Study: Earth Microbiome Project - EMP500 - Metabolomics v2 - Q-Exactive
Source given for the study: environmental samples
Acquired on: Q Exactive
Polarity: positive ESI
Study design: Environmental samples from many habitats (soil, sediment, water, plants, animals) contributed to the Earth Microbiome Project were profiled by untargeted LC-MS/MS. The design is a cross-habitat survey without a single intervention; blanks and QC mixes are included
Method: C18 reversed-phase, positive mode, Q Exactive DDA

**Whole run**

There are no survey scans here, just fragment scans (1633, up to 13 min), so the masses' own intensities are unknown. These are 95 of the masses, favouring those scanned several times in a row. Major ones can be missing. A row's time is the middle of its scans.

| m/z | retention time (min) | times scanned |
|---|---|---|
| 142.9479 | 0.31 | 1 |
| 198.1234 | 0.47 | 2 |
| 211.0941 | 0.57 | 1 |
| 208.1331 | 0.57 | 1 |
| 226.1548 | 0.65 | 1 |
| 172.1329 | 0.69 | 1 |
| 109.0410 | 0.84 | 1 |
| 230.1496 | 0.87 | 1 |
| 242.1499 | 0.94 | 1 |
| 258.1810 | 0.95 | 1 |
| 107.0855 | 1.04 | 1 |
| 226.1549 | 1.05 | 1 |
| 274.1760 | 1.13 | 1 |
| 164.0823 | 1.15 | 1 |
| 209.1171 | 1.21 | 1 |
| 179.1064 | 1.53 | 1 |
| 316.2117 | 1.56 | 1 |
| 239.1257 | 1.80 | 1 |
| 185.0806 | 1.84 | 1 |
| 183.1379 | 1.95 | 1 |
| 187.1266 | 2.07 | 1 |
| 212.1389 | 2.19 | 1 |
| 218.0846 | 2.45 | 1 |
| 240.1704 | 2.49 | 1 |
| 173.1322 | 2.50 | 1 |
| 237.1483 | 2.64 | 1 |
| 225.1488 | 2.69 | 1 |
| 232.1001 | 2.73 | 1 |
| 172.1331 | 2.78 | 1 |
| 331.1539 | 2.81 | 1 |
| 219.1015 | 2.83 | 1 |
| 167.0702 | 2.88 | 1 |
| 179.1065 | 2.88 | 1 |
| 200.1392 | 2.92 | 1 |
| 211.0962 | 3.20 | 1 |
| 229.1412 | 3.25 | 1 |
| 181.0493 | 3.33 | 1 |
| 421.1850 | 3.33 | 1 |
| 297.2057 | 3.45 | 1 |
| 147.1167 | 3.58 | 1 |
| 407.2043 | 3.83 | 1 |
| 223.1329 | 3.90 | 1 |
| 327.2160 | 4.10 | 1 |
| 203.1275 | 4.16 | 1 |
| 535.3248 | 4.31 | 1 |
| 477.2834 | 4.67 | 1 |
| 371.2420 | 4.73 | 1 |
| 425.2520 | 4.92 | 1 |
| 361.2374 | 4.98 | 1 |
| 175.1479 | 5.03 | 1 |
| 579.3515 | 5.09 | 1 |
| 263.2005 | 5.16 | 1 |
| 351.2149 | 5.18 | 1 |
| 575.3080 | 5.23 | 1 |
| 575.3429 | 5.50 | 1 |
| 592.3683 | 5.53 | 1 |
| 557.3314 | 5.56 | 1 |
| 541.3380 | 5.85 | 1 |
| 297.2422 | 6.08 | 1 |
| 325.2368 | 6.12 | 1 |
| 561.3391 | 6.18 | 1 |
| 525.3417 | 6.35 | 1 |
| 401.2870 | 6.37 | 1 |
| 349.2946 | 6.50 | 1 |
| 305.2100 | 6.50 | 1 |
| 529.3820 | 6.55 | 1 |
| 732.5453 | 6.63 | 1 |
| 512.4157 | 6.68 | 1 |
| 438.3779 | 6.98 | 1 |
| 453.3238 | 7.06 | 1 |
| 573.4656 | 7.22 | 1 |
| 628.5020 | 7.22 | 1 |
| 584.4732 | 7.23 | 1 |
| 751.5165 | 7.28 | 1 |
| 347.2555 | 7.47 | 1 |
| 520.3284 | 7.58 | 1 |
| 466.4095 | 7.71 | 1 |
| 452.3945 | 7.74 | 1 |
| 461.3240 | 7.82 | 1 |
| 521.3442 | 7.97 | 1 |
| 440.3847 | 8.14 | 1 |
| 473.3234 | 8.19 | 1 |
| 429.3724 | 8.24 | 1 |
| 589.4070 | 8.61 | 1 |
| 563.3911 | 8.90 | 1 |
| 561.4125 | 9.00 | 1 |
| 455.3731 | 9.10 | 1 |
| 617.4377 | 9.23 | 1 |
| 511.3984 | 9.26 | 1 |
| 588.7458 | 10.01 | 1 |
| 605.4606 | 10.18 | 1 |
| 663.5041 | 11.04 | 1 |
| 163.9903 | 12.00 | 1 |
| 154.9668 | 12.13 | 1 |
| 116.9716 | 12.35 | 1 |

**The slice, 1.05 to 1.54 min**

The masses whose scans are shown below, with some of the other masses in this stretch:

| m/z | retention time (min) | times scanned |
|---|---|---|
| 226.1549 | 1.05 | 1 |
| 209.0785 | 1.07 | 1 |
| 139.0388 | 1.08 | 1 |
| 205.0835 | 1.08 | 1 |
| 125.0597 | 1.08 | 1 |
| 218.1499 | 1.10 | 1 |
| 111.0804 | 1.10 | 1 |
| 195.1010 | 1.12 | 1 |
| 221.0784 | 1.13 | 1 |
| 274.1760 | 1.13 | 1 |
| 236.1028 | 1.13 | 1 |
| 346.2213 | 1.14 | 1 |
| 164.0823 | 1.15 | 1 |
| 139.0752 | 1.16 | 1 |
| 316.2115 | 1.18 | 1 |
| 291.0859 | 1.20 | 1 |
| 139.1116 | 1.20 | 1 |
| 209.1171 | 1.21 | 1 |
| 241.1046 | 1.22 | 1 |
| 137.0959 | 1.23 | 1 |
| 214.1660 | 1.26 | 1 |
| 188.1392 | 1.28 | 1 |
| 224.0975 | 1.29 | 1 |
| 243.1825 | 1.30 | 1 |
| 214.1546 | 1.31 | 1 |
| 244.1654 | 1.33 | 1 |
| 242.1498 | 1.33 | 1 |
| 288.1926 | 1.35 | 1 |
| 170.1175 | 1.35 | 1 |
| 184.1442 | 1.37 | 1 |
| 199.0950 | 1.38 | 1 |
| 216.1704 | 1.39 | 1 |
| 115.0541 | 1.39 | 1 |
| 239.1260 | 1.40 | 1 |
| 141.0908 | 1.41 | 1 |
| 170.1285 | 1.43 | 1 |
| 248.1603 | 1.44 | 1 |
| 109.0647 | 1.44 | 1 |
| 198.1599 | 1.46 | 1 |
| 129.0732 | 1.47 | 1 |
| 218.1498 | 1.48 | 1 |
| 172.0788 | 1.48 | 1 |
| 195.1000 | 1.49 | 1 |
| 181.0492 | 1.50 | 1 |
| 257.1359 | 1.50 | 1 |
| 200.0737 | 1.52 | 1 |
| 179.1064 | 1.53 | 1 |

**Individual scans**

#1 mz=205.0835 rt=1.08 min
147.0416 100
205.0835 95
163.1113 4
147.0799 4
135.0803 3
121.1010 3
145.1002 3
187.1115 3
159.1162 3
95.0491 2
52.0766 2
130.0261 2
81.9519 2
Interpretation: Best ion formula, uncertain: C10H14NaO3+. Confidence 0.73.
Assigned peaks: 205.0835 = C10H14NaO3+ precursor | 147.0416 = C7H8NaO2+ loss of C3H6O
Chance of each structure for C10H14O3 [M+Na]+: 2,2,6-trimethyl-7,7a-dihydro-3aH-1,3-benzodioxol-4-one, CC1=CC(=O)C2OC(C)(C)OC2C1 9% | 2,2-dimethyl-4,4a,8,8a-tetrahydro-1,3-benzodioxin-5-one, CC1(C)OCC2C(=O)C=CCC2O1 7% | 5-[(4S)-2,2-dimethyl-1,3-dioxolan-4-yl]penta-2,4-dienal, CC1(C)OCC(C=CC=CC=O)O1 6% | 2,2,3a-trimethyl-4,7a-dihydro-1,3-benzodioxol-5-one, CC1(C)OC2C=CC(=O)CC2(C)O1 4% | 2,2,7a-trimethyl-3a,4-dihydro-1,3-benzodioxol-5-one, CC1(C)OC2CC(=O)C=CC2(C)O1 3% | something else 71%

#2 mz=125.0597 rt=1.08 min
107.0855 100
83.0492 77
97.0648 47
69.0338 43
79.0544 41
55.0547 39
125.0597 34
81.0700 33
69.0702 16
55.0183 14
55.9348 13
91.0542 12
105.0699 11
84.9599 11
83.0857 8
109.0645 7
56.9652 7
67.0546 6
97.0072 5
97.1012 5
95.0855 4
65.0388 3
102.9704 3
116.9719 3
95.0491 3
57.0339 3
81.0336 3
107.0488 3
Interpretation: C7H9O2+; most likely C7H8O2 as [M+H]+. No structure assigned. Confidence 0.75.
Assigned peaks: 125.0597 = C7H9O2+ precursor | 97.0648 = C6H9O+ loss of CO | 83.0492 = C5H7O+ loss of C2H2O | 81.0700 = C6H9+ loss of CO2 | 79.0544 = C6H7+ loss of CH2O2 | 69.0702 = C5H9+ loss of C2O2 | 69.0338 = C4H5O+ loss of C3H4O | 67.0546 = C5H7+ loss of C2H2O2 | 55.0547 = C4H7+ loss of C3H2O2 | 55.0183 = C3H3O+ loss of C4H6O

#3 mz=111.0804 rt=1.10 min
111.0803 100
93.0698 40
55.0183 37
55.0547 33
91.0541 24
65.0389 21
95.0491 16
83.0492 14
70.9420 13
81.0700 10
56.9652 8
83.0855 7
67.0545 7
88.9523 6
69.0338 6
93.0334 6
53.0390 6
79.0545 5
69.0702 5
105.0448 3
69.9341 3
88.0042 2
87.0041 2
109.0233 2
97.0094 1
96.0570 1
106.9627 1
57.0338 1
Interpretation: C7H11O+; most likely C7H10O as [M+H]+. No structure assigned. Confidence 0.83.
Assigned peaks: 111.0803 = C7H11O+ precursor | 95.0491 = C6H7O+ loss of CH4 | 93.0698 = C7H9+ loss of H2O | 83.0855 = C6H11+ loss of CO | 83.0492 = C5H7O+ loss of C2H4 | 81.0700 = C6H9+ loss of CH2O | 79.0545 = C6H7+ loss of CH4O | 69.0702 = C5H9+ loss of C2H2O | 69.0338 = C4H5O+ loss of C3H6 | 67.0545 = C5H7+ loss of C2H4O | 65.0389 = C5H5+ loss of C2H6O | 55.0547 = C4H7+ loss of C3H4O | 55.0183 = C3H3O+ loss of C4H8 | 53.0390 = C4H5+ loss of C3H6O

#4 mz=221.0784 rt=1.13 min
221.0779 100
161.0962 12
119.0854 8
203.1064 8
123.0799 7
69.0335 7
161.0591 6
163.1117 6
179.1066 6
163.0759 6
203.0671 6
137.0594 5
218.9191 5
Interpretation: Ion formula C10H14NaO4+; adduct and structure open. Another ion of the same compound would help confirm this. Confidence 0.97.
Assigned peaks: 221.0779 = C10H14NaO4+ precursor | 203.0671 = C10H12NaO3+ loss of H2O | 163.0759 = C10H11O2+ | 161.0591 = C10H9O2+ | 137.0594 = C8H9O2+ loss of C2H5NaO2 | 123.0799 = C8H11O+ loss of C2H3NaO3 | 119.0854 = C9H11+ loss of CH3NaO4 | 69.0335 = C4H5O+ loss of C6H9NaO3

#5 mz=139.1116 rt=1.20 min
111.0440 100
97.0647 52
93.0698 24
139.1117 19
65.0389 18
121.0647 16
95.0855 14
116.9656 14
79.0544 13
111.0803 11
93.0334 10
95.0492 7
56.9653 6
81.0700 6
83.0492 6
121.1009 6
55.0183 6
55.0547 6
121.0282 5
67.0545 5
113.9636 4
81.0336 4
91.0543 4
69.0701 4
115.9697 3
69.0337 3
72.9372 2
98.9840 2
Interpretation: Ion formula C9H15O+; adduct and structure open.

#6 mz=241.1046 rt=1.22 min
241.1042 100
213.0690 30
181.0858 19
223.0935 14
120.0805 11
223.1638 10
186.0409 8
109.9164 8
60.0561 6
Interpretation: Losses from the precursor: H2O to 223.0935. By mass alone: 120.0805 C8H10N+.

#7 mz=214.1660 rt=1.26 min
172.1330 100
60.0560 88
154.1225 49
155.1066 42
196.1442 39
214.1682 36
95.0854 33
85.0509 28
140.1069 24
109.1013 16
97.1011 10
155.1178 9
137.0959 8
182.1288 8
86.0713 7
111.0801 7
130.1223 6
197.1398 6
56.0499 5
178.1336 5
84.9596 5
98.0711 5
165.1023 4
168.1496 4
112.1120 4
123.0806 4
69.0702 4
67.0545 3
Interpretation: Best ion formula, uncertain: C9H20N5O+.

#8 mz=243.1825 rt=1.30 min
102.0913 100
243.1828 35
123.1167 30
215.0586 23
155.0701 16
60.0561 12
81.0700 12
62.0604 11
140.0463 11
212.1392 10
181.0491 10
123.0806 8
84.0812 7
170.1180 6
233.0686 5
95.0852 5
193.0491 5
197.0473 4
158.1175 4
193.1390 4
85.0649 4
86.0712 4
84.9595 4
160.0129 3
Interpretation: By mass alone: 123.1167 C9H15+, 102.0913 C5H12NO+, 81.0700 C6H9+, 62.0604 C2H8NO+.

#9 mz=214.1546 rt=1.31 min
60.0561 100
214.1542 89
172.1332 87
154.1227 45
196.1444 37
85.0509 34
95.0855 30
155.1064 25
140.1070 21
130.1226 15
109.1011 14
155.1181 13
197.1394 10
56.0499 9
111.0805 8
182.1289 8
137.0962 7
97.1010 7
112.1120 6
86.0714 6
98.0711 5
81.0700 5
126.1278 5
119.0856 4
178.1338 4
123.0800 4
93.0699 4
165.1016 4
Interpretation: C10H20N3O2+; most likely C10H19N3O2 as [M+H]+. No structure assigned. Confidence 0.83.
Assigned peaks: 214.1542 = C10H20N3O2+ precursor | 196.1444 = C10H18N3O+ loss of H2O | 182.1289 = C9H16N3O+ loss of CH4O | 178.1338 = C10H16N3+ loss of 2 H2O | 172.1332 = C9H18NO2+ loss of CH2N2 | 155.1181 = C8H15N2O+ loss of C2H5NO | 155.1064 = C9H15O2+ loss of CH5N3 | 154.1227 = C9H16NO+ loss of CH4N2O | 140.1070 = C8H14NO+ loss of C2H6N2O | 137.0962 = C9H13O+ loss of CH7N3O | 130.1226 = C7H16NO+ loss of C3H4N2O | 126.1278 = C8H16N+ loss of C2H4N2O2 | 119.0856 = C9H11+ | 112.1120 = C7H14N+ loss of C3H6N2O2 | 111.0805 = C7H11O+ loss of C3H9N3O | 109.1011 = C8H13+ loss of C2H7N3O2 | 98.0711 = C4H8N3+ loss of C6H12O2 | 97.1010 = C7H13+ loss of C3H7N3O2 | 95.0855 = C7H11+ loss of C3H9N3O2 | 86.0714 = C3H8N3+ loss of C7H12O2 | 81.0700 = C6H9+ loss of C4H11N3O2 | 56.0499 = C3H6N+ loss of C7H14N2O2

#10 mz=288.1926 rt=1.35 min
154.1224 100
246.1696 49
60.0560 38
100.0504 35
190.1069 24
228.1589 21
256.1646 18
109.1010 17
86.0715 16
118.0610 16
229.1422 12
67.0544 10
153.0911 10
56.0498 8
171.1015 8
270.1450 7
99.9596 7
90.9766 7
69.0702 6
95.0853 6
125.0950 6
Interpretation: By mass alone: 171.1015 C9H15O3+, 154.1224 C9H16NO+, 153.0911 C9H13O2+, 109.1010 C8H13+, 100.0504 C3H6N3O+, 95.0853 C7H11+, 86.0715 C3H8N3+, 69.0702 C5H9+, 67.0544 C5H7+, 56.0498 C3H6N+.

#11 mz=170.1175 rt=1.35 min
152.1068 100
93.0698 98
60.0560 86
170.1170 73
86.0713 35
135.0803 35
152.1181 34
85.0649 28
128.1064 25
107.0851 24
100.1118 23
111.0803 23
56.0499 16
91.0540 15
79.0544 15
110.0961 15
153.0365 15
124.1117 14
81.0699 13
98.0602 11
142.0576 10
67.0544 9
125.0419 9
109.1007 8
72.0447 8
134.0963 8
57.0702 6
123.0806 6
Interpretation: Best ion formula, uncertain: C9H16NO2+. Confidence 0.81.
Assigned peaks: 170.1170 = C9H16NO2+ precursor | 152.1068 = C9H14NO+ loss of H2O | 135.0803 = C9H11O+ loss of H2O + NH3 | 134.0963 = C9H12N+ loss of 2 H2O | 128.1064 = C7H14NO+ loss of C2H2O | 124.1117 = C8H14N+ loss of CH2O2 | 123.0806 = C8H11O+ loss of CH5NO | 111.0803 = C7H11O+ loss of C2H5NO | 110.0961 = C7H12N+ loss of C2H4O2 | 109.1007 = C8H13+ loss of CH3NO2 | 107.0851 = C8H11+ loss of CH5NO2 | 100.1118 = C6H14N+ loss of C3H2O2 | 98.0602 = C5H8NO+ loss of C4H8O | 93.0698 = C7H9+ loss of C2H7NO2 | 91.0540 = C7H7+ | 85.0649 = C5H9O+ loss of C4H7NO | 81.0699 = C6H9+ loss of C3H7NO2 | 79.0544 = C6H7+ loss of C3H9NO2 | 72.0447 = C3H6NO+ loss of C6H10O | 67.0544 = C5H7+ loss of C4H9NO2 | 57.0702 = C4H9+ loss of C5H7NO2 | 56.0499 = C3H6N+ loss of C6H10O2

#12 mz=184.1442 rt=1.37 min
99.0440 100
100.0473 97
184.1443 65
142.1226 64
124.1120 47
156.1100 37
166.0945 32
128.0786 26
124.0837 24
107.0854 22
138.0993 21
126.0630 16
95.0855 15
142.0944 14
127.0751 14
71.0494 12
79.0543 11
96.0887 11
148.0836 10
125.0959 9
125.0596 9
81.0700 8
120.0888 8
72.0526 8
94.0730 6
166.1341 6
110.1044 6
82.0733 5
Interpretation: Best ion formula, uncertain: C9H18N3O+. Another ion of the same compound would help confirm this.

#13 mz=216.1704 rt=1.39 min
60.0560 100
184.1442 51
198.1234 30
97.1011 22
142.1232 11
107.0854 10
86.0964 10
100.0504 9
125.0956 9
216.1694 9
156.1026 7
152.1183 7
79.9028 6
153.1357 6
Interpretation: Best ion formula, uncertain: C10H22N3O2+. Confidence 0.63.
Assigned peaks: 216.1694 = C10H22N3O2+ precursor | 184.1442 = C9H18N3O+ loss of CH4O | 156.1026 = C8H14NO2+ loss of C2H8N2 | 152.1183 = C8H14N3+ | 142.1232 = C8H16NO+ loss of C2H6N2O | 107.0854 = C8H11+ | 100.0504 = C3H6N3O+ loss of C7H16O | 97.1011 = C7H13+ loss of C3H9N3O2 | 86.0964 = C5H12N+ loss of C5H10N2O2
Chance of each structure for C10H21N3O2 [M+H]+: methyl 8-(diaminomethylideneamino)octanoate, COC(=O)CCCCCCCN=C(N)N 35% | something else 65%

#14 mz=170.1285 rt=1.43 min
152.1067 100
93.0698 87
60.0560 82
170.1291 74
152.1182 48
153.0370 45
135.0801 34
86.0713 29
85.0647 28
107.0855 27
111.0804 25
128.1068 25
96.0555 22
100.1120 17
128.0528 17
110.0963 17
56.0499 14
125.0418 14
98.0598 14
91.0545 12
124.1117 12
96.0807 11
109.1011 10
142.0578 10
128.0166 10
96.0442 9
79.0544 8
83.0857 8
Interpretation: C8H16N3O+; most likely C8H15N3O as [M+H]+. No structure assigned. Confidence 0.74.
Assigned peaks: 170.1291 = C8H16N3O+ precursor | 152.1182 = C8H14N3+ loss of H2O | 128.1068 = C7H14NO+ loss of CH2N2 | 111.0804 = C7H11O+ loss of CH5N3 | 110.0963 = C7H12N+ loss of CH4N2O | 100.1120 = C6H14N+ loss of C2H2N2O | 98.0598 = C5H8NO+ loss of C3H8N2 | 96.0807 = C6H10N+ loss of C2H6N2O | 96.0555 = C4H6N3+ loss of C4H10O | 96.0442 = C5H6NO+ loss of C3H10N2 | 93.0698 = C7H9+ loss of CH7N3O | 91.0545 = C7H7+ | 86.0713 = C3H8N3+ loss of C5H8O | 85.0647 = C5H9O+ loss of C3H7N3 | 83.0857 = C6H11+ loss of C2H5N3O | 79.0544 = C6H7+ loss of C2H9N3O | 56.0499 = C3H6N+ loss of C5H10N2O

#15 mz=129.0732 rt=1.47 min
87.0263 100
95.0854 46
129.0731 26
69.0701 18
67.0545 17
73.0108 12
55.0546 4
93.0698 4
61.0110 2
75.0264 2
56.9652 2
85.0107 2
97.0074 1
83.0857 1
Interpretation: Ion formula C7H13S+; adduct and structure open. Confidence 1.00.
Assigned peaks: 129.0731 = C7H13S+ precursor | 95.0854 = C7H11+ loss of H2S | 87.0263 = C4H7S+ loss of C3H6 | 73.0108 = C3H5S+ loss of C4H8 | 69.0701 = C5H9+ loss of C2H4S | 67.0545 = C5H7+ loss of C2H6S | 55.0546 = C4H7+ loss of C3H6S

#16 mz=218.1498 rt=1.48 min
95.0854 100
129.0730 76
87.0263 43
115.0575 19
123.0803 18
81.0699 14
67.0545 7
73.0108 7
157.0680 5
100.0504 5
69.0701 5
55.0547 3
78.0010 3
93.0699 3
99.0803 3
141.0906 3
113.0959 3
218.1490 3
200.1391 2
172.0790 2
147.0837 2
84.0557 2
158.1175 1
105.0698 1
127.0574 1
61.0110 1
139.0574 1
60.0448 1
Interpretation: Best ion formula, uncertain: C9H20N3O3+.

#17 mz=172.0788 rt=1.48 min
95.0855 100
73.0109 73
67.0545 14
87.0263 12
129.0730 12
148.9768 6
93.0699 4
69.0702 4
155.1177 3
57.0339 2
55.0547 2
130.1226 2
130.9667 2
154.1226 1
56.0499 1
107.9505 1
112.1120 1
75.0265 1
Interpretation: Ion formula C8H14NOS+; adduct and structure open. Confidence 0.98.
Assigned peaks: 129.0730 = C7H13S+ loss of HNCO | 95.0855 = C7H11+ loss of CH3NOS | 93.0699 = C7H9+ loss of CH5NOS | 87.0263 = C4H7S+ loss of C4H7NO | 73.0109 = C3H5S+ loss of C5H9NO | 67.0545 = C5H7+ loss of C3H7NOS

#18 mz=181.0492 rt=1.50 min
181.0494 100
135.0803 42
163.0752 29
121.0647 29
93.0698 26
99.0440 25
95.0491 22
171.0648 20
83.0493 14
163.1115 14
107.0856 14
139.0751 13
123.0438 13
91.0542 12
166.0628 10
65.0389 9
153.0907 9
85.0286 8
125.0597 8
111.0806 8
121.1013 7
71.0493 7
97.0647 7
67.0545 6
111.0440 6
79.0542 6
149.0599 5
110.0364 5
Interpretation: Ion formula C9H9O4+; adduct and structure open. Confidence 1.00.
Assigned peaks: 181.0494 = C9H9O4+ precursor | 125.0597 = C7H9O2+ loss of C2O2 | 123.0438 = C7H7O2+ loss of C2H2O2 | 111.0440 = C6H7O2+ loss of C3H2O2 | 110.0364 = C6H6O2+• | 99.0440 = C5H7O2+ loss of C4H2O2 | 97.0647 = C6H9O+ loss of C3O3 | 95.0491 = C6H7O+ loss of C3H2O3 | 93.0698 = C7H9+ loss of C2O4 | 91.0542 = C7H7+ loss of C2H2O4 | 85.0286 = C4H5O2+ loss of C5H4O2 | 83.0493 = C5H7O+ loss of C4H2O3 | 79.0542 = C6H7+ loss of C3H2O4 | 67.0545 = C5H7+ loss of C4H2O4 | 65.0389 = C5H5+ loss of C4H4O4

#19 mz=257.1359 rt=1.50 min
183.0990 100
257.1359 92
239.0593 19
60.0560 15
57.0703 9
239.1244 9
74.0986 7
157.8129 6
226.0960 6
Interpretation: C11H22NaO5+; most likely C11H22O5 as [M+Na]+. No structure assigned. This scan alone may not settle the call. Confidence 0.86.
Assigned peaks: 257.1359 = C11H22NaO5+ precursor | 239.1244 = C11H20NaO4+ loss of H2O | 183.0990 = C8H16NaO3+ loss of C3H6O2 | 57.0703 = C4H9+

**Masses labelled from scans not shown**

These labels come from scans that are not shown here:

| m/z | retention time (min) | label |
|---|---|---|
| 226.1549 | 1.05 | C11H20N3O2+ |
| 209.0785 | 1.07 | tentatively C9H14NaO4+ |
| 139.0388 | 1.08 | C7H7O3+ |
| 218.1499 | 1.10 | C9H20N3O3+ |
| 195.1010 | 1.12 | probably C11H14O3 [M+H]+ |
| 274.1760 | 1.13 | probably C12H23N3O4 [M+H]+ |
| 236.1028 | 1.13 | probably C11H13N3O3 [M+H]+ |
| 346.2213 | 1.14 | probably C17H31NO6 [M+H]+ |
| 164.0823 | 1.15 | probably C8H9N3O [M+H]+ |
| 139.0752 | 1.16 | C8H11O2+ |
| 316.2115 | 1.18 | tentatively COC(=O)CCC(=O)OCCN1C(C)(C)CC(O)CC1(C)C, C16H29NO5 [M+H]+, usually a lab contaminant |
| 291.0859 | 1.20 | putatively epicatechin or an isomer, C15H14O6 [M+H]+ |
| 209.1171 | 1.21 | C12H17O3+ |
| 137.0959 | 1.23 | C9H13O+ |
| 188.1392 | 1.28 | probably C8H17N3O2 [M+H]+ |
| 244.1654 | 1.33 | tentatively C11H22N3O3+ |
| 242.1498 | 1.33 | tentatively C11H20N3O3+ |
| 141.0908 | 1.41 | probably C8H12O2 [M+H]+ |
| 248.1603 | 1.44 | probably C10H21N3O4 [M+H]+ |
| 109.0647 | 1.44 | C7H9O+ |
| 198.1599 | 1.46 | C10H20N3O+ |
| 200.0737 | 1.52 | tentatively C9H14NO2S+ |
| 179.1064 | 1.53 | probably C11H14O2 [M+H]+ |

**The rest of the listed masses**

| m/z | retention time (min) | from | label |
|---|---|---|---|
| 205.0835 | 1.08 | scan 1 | tentatively C10H14NaO3+ |
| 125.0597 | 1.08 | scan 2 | probably C7H8O2 [M+H]+ |
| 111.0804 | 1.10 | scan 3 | probably C7H10O [M+H]+ |
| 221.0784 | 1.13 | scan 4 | probably C10H14NaO4+ |
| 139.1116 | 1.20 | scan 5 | probably C9H15O+ |
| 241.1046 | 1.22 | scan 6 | unassigned |
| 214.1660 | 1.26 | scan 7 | tentatively C9H20N5O+ |
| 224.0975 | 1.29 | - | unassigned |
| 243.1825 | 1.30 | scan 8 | unassigned |
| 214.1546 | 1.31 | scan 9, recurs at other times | probably C10H19N3O2 [M+H]+ (perhaps background, or a peak's tail) |
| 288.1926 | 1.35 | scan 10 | unassigned |
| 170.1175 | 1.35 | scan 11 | tentatively C9H16NO2+ |
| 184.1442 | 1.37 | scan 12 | tentatively C9H18N3O+ |
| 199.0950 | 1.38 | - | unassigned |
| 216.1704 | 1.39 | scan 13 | tentatively C10H22N3O2+ |
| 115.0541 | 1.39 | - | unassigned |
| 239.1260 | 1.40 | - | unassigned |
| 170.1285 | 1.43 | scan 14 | probably C8H15N3O [M+H]+ |
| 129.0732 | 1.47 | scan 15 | C7H13S+ |
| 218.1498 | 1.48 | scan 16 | tentatively C9H20N3O3+ |
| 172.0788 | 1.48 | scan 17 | C8H14NOS+ |
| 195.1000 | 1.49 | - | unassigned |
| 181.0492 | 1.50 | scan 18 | C9H9O4+ |
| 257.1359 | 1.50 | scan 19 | probably C11H22O5 [M+Na]+ |